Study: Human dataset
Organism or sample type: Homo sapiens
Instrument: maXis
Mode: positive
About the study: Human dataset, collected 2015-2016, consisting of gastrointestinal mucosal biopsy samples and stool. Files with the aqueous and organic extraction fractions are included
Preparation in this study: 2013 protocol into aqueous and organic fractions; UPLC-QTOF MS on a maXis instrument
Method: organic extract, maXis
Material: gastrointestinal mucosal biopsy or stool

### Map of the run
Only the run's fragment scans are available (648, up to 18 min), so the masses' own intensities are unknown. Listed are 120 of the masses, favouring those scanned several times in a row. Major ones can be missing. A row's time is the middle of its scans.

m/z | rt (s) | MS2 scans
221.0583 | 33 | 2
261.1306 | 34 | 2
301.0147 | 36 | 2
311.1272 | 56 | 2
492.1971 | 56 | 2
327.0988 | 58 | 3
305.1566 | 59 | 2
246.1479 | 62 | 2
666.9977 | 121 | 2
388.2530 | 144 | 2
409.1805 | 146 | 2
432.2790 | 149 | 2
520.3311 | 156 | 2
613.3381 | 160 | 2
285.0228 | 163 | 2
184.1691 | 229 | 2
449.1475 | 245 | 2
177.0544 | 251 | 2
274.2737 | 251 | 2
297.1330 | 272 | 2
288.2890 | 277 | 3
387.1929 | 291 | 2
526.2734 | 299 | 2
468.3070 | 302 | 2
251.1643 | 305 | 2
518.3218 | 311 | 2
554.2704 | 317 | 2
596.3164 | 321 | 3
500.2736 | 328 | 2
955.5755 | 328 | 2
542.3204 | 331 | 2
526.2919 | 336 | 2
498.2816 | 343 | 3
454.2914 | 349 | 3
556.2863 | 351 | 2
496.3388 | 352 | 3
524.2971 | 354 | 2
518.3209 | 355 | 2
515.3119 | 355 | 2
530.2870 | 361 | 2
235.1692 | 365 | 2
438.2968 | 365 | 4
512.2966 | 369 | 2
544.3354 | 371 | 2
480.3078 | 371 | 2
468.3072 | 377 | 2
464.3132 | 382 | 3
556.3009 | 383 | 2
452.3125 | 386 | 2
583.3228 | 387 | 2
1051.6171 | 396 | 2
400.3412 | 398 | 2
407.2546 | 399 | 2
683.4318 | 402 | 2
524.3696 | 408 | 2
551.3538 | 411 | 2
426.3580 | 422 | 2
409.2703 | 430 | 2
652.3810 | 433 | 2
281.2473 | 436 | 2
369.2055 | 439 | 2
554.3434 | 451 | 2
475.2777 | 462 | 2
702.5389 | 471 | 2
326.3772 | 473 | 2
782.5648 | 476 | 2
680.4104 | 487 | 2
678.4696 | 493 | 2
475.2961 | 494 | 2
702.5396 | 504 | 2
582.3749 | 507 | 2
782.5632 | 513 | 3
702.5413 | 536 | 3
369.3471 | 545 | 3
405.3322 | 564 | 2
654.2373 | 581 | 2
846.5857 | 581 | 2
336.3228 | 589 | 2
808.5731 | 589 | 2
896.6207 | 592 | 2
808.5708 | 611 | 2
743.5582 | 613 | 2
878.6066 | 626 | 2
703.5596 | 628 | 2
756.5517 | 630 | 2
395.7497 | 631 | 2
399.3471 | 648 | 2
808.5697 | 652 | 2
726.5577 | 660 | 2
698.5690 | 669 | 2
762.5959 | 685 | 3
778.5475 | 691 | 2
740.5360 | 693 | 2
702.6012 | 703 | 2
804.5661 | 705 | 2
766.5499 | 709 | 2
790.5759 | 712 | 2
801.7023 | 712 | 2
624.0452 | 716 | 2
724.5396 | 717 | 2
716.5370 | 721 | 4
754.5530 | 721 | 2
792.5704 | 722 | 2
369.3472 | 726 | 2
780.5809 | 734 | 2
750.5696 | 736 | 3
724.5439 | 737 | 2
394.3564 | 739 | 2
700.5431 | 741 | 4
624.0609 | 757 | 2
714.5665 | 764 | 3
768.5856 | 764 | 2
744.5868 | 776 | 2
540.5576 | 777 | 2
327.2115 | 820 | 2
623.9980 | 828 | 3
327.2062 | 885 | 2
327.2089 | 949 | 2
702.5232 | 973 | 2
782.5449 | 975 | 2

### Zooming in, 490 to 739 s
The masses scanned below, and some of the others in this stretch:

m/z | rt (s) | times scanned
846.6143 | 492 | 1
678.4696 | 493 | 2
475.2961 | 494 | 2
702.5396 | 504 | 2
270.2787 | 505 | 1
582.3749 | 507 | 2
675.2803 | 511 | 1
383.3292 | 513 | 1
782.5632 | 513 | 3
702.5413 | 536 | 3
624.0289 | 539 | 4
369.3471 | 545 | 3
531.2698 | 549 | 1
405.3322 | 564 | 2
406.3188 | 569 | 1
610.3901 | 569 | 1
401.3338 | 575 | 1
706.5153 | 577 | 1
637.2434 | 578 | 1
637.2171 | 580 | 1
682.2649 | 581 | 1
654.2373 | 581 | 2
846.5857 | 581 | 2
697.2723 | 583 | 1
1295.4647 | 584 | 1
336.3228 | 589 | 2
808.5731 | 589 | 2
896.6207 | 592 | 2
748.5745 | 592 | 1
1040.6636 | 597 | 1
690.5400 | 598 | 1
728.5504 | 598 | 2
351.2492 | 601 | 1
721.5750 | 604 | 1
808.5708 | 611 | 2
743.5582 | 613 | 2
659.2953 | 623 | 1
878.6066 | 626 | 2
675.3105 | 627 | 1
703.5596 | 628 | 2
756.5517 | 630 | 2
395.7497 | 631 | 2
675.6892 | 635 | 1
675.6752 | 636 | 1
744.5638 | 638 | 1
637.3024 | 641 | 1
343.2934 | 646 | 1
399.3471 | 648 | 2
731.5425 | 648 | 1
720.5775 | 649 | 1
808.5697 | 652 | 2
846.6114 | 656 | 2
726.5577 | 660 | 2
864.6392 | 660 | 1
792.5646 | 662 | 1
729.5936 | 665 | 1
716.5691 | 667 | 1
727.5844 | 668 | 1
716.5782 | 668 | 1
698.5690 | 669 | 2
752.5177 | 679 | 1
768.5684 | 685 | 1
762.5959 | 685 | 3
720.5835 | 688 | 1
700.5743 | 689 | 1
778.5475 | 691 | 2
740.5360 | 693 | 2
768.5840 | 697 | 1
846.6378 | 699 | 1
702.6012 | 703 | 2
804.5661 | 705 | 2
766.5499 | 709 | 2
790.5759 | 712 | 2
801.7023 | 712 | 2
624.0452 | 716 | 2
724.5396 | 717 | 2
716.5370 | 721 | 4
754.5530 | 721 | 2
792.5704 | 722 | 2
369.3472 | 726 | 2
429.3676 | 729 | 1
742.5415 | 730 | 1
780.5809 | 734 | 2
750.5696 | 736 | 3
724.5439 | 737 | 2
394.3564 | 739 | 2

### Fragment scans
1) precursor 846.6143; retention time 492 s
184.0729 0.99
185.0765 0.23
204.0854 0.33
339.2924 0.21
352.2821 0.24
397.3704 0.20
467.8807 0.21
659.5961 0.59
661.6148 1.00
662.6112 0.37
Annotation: C46H89NO10P+; most likely C46H88NO10P as [M+H]+. No structure assigned. Class: Glycerophospholipids. A better scan would help confirm this.
Peak assignments: 204.0854 = C8H14NO5+; 352.2821 = C21H38NO3+; 659.5961 = C43H79O4+; 661.6148 = C43H81O4+

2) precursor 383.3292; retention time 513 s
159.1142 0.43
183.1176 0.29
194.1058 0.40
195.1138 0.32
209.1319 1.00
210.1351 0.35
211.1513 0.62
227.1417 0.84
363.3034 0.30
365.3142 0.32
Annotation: Best ion formula, uncertain: C27H43O+. Some main peaks are unassigned, so the spectrum may be mixed.

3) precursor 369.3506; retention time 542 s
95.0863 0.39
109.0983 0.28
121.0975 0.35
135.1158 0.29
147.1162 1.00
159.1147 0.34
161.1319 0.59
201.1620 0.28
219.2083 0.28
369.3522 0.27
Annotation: Composition C27H45+; not identified further. Class: Steroids and steroid derivatives.
Peak assignments: 95.0863 = C7H11+; 135.1158 = C10H15+; 147.1162 = C11H15+; 161.1319 = C12H17+; 201.1620 = C15H21+; 369.3522 = C27H45+ (precursor)
Structure candidates, most likely first: 5-beta-cholestan-3-beta,6-beta-diol, CC(C)CCCC(C)C1CCC2C3CC(O)C4CC(O)CCC4(C)C3CCC12C as [M+H-2H2O]+ 0.09; CCCCCCC(C)C1CCC2C3CC=C4CC(O)CCC4(C)C3CCC12C as [M+H-H2O]+ 0.07; Cholesterol, CC(C)CCCC(C)C1CCC2C3CC=C4CC(O)CCC4(C)C3CCC12C as [M+H-H2O]+ 0.06; CC(CCC(C)(C)C)C1CCC2C3CC=C4CC(O)CCC4(C)C3CCC12C as [M+H-H2O]+ 0.04; other 0.74

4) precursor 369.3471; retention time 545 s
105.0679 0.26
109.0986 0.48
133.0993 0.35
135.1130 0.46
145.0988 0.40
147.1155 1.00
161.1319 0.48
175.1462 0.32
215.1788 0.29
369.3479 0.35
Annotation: Best ion formula, uncertain: C27H45+. A better scan would help confirm this. Some main peaks are unassigned, so the spectrum may be mixed.

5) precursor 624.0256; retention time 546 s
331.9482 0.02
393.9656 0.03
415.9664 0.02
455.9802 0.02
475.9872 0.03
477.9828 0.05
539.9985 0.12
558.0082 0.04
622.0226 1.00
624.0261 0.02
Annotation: Reads as inorganic or metal-containing ion. A better scan would help confirm this.

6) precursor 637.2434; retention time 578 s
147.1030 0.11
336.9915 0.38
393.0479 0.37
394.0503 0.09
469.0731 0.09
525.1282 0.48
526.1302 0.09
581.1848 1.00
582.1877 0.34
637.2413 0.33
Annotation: Ranked ion formulas (unconfirmed): C34H36F3N4O3S+, score 0.11. Precursor loses C4H8 to 581.1848.

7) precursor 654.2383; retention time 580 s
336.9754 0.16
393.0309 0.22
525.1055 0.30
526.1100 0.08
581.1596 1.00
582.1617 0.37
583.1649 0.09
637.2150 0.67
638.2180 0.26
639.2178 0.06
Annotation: Precursor loses NH3 to 637.2150.

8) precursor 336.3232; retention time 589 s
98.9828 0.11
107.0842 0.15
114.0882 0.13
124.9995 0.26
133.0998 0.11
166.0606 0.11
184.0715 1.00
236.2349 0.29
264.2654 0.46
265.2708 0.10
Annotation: No confident match or formula.

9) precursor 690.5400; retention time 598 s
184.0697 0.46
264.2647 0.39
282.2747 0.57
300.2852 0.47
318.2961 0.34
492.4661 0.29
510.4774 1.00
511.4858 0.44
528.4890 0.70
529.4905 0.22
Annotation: Precursor loses C6H10O5 to 528.4890, C6H12O6 to 510.4774.

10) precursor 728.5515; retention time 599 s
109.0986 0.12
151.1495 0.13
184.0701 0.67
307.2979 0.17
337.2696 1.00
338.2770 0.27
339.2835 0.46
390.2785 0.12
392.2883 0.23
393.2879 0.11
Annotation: Composition C41H79NO7P+; not identified further. A better scan would help confirm this.

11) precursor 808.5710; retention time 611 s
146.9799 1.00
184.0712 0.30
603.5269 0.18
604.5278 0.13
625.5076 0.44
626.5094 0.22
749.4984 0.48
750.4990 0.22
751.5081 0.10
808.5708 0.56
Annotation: Best ion formula, uncertain: C42H83NO11P+. A better scan would help confirm this.
Peak assignments: 604.5278 = C38H70NO4+; 749.4984 = C39H74O11P+ (C3H9N lost); 751.5081 = C39H76O11P+ (C3H7N lost); 808.5708 = C42H83NO11P+ (precursor)
Structure candidates for C42H82NO11P [M+H]+, most likely first: CCCCCCCCCCCCCCCC(=O)OCC(COP(=O)([O-])OCC[N+](C)(C)C)OC(=O)CCCCCCCC1OOC(CCCCCCCC)O1 0.28; other 0.72

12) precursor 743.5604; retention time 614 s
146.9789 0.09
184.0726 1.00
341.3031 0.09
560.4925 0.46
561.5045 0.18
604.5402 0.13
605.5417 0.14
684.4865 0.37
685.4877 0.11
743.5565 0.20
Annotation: Best ion formula, uncertain: C39H81N2NaO7P+. A better scan would help confirm this.
Peak assignments: 604.5402 = C35H75NO4P+

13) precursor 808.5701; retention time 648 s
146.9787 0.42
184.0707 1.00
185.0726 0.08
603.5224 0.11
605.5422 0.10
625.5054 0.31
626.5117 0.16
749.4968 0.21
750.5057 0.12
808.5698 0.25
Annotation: Best ion formula, uncertain: C42H83NO11P+. The call may need more than this one scan.
Peak assignments: 749.4968 = C39H74O11P+ (C3H9N lost); 808.5698 = C42H83NO11P+ (precursor)
Structure candidates for C42H82NO11P [M+H]+, most likely first: CCCCCCCCCCCCCCCC(=O)OCC(COP(=O)([O-])OCC[N+](C)(C)C)OC(=O)CCCCCCCC1OOC(CCCCCCCC)O1 0.18; other 0.82

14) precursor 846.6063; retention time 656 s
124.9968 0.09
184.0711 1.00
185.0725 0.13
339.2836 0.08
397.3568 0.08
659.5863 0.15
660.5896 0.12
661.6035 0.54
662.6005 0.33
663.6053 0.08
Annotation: Best ion formula, uncertain: C49H85NO8P+. A better scan would help confirm this.
Peak assignments: 660.5896 = C42H78NO4+

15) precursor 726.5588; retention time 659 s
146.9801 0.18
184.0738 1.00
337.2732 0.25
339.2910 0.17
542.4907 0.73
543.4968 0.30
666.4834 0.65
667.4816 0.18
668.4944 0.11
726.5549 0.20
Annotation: No annotation.

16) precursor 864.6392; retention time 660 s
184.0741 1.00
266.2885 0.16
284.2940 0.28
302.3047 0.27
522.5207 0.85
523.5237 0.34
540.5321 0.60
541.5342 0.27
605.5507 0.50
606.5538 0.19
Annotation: Precursor loses C12H20O10 to 540.5321.

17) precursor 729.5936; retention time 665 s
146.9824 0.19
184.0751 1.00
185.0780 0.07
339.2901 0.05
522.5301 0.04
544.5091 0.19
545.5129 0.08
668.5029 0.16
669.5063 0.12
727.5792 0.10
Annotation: A weak lead: SM 36:2;O2, C41H81N2O6P, [M+H]+.
Peak assignments: 544.5091 = C36H66NO2+

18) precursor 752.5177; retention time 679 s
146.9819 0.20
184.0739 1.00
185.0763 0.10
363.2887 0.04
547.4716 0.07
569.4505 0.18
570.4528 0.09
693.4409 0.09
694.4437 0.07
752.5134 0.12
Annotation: Best ion formula, uncertain: C42H75NO8P+.
Peak assignments: 547.4716 = C35H63O4+; 694.4437 = C38H65NO8P+ (C4H10 lost); 752.5134 = C42H75NO8P+ (precursor)

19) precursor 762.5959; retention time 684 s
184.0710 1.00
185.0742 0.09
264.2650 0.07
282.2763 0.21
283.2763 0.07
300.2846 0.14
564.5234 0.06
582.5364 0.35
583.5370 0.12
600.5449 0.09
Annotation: Best ion formula, uncertain: C42H83NO8P+. What was isolated is the M+2 isotope of that ion.

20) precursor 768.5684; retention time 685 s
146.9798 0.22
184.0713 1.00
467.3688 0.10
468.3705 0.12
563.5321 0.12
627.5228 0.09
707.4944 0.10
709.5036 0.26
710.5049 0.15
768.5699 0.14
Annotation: Not annotated.

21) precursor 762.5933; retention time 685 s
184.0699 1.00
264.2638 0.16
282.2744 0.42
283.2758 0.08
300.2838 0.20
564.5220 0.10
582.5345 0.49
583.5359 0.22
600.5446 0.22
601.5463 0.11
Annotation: Best ion formula, uncertain: C42H83NO8P+. What was isolated is the M+2 isotope of that ion.

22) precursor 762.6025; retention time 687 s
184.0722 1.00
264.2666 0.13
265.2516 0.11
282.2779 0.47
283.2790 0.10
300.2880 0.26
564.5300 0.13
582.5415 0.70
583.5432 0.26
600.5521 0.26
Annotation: Precursor loses C6H10O5 to 600.5521, C6H12O6 to 582.5415.

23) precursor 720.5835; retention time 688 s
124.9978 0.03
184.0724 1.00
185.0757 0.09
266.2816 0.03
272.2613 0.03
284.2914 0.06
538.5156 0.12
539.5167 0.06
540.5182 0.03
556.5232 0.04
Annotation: Likely the lipid PC O-32:0 (C40H82NO7P, [M+H]+).
Peak assignments: 538.5156 = C34H68NO3+; 539.5167 = C38H67O+

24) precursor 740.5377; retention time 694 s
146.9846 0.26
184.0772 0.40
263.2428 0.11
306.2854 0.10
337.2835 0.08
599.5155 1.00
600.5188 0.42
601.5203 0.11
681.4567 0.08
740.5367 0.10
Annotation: Precursor loses C2H8NO4P to 599.5155.

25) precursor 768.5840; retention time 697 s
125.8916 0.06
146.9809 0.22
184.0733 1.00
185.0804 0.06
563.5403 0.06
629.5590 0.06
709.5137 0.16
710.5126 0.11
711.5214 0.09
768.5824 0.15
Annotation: A weak lead: PC O-36:4, C44H82NO7P, [M+H]+. A better scan would help confirm this.
Peak assignments: 185.0804 = C9H13O4+; 563.5403 = C37H71O3+; 629.5590 = C38H78O4P+; 709.5137 = C41H74O7P+ (C3H9N lost); 710.5126 = C40H73NO7P+ (C4H10 lost); 768.5824 = C44H83NO7P+ (precursor)

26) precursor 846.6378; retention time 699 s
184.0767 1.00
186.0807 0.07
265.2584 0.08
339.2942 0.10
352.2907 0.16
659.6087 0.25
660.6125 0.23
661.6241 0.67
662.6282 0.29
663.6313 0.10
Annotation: No annotation.

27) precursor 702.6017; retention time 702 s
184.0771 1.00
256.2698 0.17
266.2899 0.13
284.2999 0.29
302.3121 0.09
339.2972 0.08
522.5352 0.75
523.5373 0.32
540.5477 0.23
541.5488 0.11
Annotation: Precursor loses C6H10O5 to 540.5477, C6H12O6 to 522.5352.

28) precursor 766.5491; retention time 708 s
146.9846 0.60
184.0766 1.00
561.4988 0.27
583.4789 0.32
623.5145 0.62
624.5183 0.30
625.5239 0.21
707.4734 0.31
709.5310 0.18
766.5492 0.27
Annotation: Precursor loses C3H9N to 707.4734.

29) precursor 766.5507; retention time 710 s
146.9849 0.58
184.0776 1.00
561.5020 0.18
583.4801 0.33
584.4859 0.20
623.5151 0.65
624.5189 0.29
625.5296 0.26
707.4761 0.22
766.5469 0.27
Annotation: Best ion formula, uncertain: C40H81NO10P+. The call may need more than this one scan.
Peak assignments: 146.9849 = C4H4O4P+; 561.5020 = C33H70O4P+; 584.4859 = C34H66NO6+; 623.5151 = C38H72O4P+; 625.5296 = C38H74O4P+

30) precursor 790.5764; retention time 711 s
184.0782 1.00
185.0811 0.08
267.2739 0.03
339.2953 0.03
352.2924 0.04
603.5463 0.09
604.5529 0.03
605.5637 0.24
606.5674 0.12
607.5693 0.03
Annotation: Best ion formula, uncertain: C46H81NO7P+. A better scan would help confirm this. Some main peaks are unassigned, so the spectrum may be mixed.

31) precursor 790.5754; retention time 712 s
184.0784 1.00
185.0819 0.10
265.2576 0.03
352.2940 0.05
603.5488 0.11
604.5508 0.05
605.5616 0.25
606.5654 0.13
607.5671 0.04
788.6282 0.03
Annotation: Best ion formula, uncertain: C46H81NO7P+. A better scan would help confirm this. Some main peaks are unassigned, so the spectrum may be mixed.

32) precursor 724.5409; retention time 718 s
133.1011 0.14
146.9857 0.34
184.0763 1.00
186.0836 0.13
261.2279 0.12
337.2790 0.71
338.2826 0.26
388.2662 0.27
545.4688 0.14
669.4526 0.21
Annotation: Low-mass fragments fit 133.1011 C10H13+.

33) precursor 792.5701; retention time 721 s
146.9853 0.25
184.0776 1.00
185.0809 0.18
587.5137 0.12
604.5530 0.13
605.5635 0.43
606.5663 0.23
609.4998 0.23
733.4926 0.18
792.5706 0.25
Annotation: Best ion formula, uncertain: C42H83NO10P+.

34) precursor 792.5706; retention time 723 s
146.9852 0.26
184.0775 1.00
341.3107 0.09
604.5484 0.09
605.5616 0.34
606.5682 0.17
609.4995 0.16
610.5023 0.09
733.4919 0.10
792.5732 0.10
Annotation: Best ion formula, uncertain: C42H83NO10P+.

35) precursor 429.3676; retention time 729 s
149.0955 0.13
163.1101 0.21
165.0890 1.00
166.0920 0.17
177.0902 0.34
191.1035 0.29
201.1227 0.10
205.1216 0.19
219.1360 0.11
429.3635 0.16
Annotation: Composition C29H49O2+; not identified further. A better scan would help confirm this. Some main peaks are unassigned, so the spectrum may be mixed.

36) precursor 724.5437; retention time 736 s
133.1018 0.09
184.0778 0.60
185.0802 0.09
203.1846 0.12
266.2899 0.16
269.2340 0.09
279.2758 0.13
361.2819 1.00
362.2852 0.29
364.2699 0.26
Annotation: Low-mass fragments fit 133.1018 C10H13+.

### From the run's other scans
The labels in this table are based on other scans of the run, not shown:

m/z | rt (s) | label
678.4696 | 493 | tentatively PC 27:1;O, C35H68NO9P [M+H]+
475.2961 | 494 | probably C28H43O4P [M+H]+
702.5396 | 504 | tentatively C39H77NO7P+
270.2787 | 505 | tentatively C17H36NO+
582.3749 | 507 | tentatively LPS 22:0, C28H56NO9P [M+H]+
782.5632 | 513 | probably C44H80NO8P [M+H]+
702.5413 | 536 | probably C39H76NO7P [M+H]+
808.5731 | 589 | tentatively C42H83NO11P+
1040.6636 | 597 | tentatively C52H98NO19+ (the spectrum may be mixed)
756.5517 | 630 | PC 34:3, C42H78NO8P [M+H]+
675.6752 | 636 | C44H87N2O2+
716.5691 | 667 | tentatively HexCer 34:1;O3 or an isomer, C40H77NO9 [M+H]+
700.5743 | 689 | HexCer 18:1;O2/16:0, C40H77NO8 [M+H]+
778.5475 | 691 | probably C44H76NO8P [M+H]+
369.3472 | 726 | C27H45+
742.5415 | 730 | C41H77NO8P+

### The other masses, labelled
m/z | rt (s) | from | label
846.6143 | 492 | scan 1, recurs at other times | probably C46H88NO10P [M+H]+ (perhaps background, or a peak's tail)
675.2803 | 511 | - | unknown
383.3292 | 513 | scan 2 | tentatively C27H43O+ (the spectrum may be mixed)
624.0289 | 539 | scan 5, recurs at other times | probably an inorganic or metal-containing ion (perhaps background, or a peak's tail)
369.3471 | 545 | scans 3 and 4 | C27H45+
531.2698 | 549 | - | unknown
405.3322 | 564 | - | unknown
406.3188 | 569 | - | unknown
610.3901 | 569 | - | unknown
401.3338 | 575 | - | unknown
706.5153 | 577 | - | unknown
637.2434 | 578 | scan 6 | unknown
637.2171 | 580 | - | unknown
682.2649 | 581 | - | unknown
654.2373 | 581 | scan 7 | unknown
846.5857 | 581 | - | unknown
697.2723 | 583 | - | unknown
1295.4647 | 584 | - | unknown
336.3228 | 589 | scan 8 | unknown
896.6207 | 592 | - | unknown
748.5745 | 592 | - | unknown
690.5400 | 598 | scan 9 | unknown
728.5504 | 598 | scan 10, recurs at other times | probably C41H79NO7P+ (perhaps background, or a peak's tail)
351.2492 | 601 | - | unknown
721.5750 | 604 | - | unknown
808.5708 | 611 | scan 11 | tentatively C42H83NO11P+
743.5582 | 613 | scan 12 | tentatively C39H81N2NaO7P+
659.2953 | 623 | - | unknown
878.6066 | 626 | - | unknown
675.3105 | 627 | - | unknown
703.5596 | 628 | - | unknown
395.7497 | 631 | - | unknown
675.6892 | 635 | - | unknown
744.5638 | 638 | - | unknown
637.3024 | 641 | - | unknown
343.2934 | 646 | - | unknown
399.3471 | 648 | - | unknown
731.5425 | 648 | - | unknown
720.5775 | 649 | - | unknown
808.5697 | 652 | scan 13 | tentatively C42H83NO11P+
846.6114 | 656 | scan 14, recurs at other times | tentatively C49H85NO8P+ (perhaps background, or a peak's tail)
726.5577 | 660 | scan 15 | unknown
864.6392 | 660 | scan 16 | unknown
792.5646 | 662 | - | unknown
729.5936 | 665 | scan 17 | tentatively SM 36:2;O2, C41H81N2O6P [M+H]+
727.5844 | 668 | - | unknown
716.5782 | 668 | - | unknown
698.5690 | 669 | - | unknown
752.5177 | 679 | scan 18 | tentatively C42H75NO8P+
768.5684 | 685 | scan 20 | unknown
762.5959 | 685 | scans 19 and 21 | perhaps an isotope peak of C42H83NO8P+
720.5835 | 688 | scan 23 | likely PC O-32:0, C40H82NO7P [M+H]+
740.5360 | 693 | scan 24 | unknown
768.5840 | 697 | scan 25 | tentatively PC O-36:4, C44H82NO7P [M+H]+
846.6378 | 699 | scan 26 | unknown
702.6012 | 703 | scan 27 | unknown
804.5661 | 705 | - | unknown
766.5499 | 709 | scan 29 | tentatively C40H81NO10P+
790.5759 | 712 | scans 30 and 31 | tentatively C46H81NO7P+ (the spectrum may be mixed)
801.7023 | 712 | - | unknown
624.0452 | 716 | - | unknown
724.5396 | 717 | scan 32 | unknown
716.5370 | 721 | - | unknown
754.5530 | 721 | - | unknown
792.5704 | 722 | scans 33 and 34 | tentatively C42H83NO10P+
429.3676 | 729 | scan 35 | probably C29H49O2+ (the spectrum may be mixed)
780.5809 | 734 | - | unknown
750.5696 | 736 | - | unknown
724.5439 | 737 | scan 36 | unknown
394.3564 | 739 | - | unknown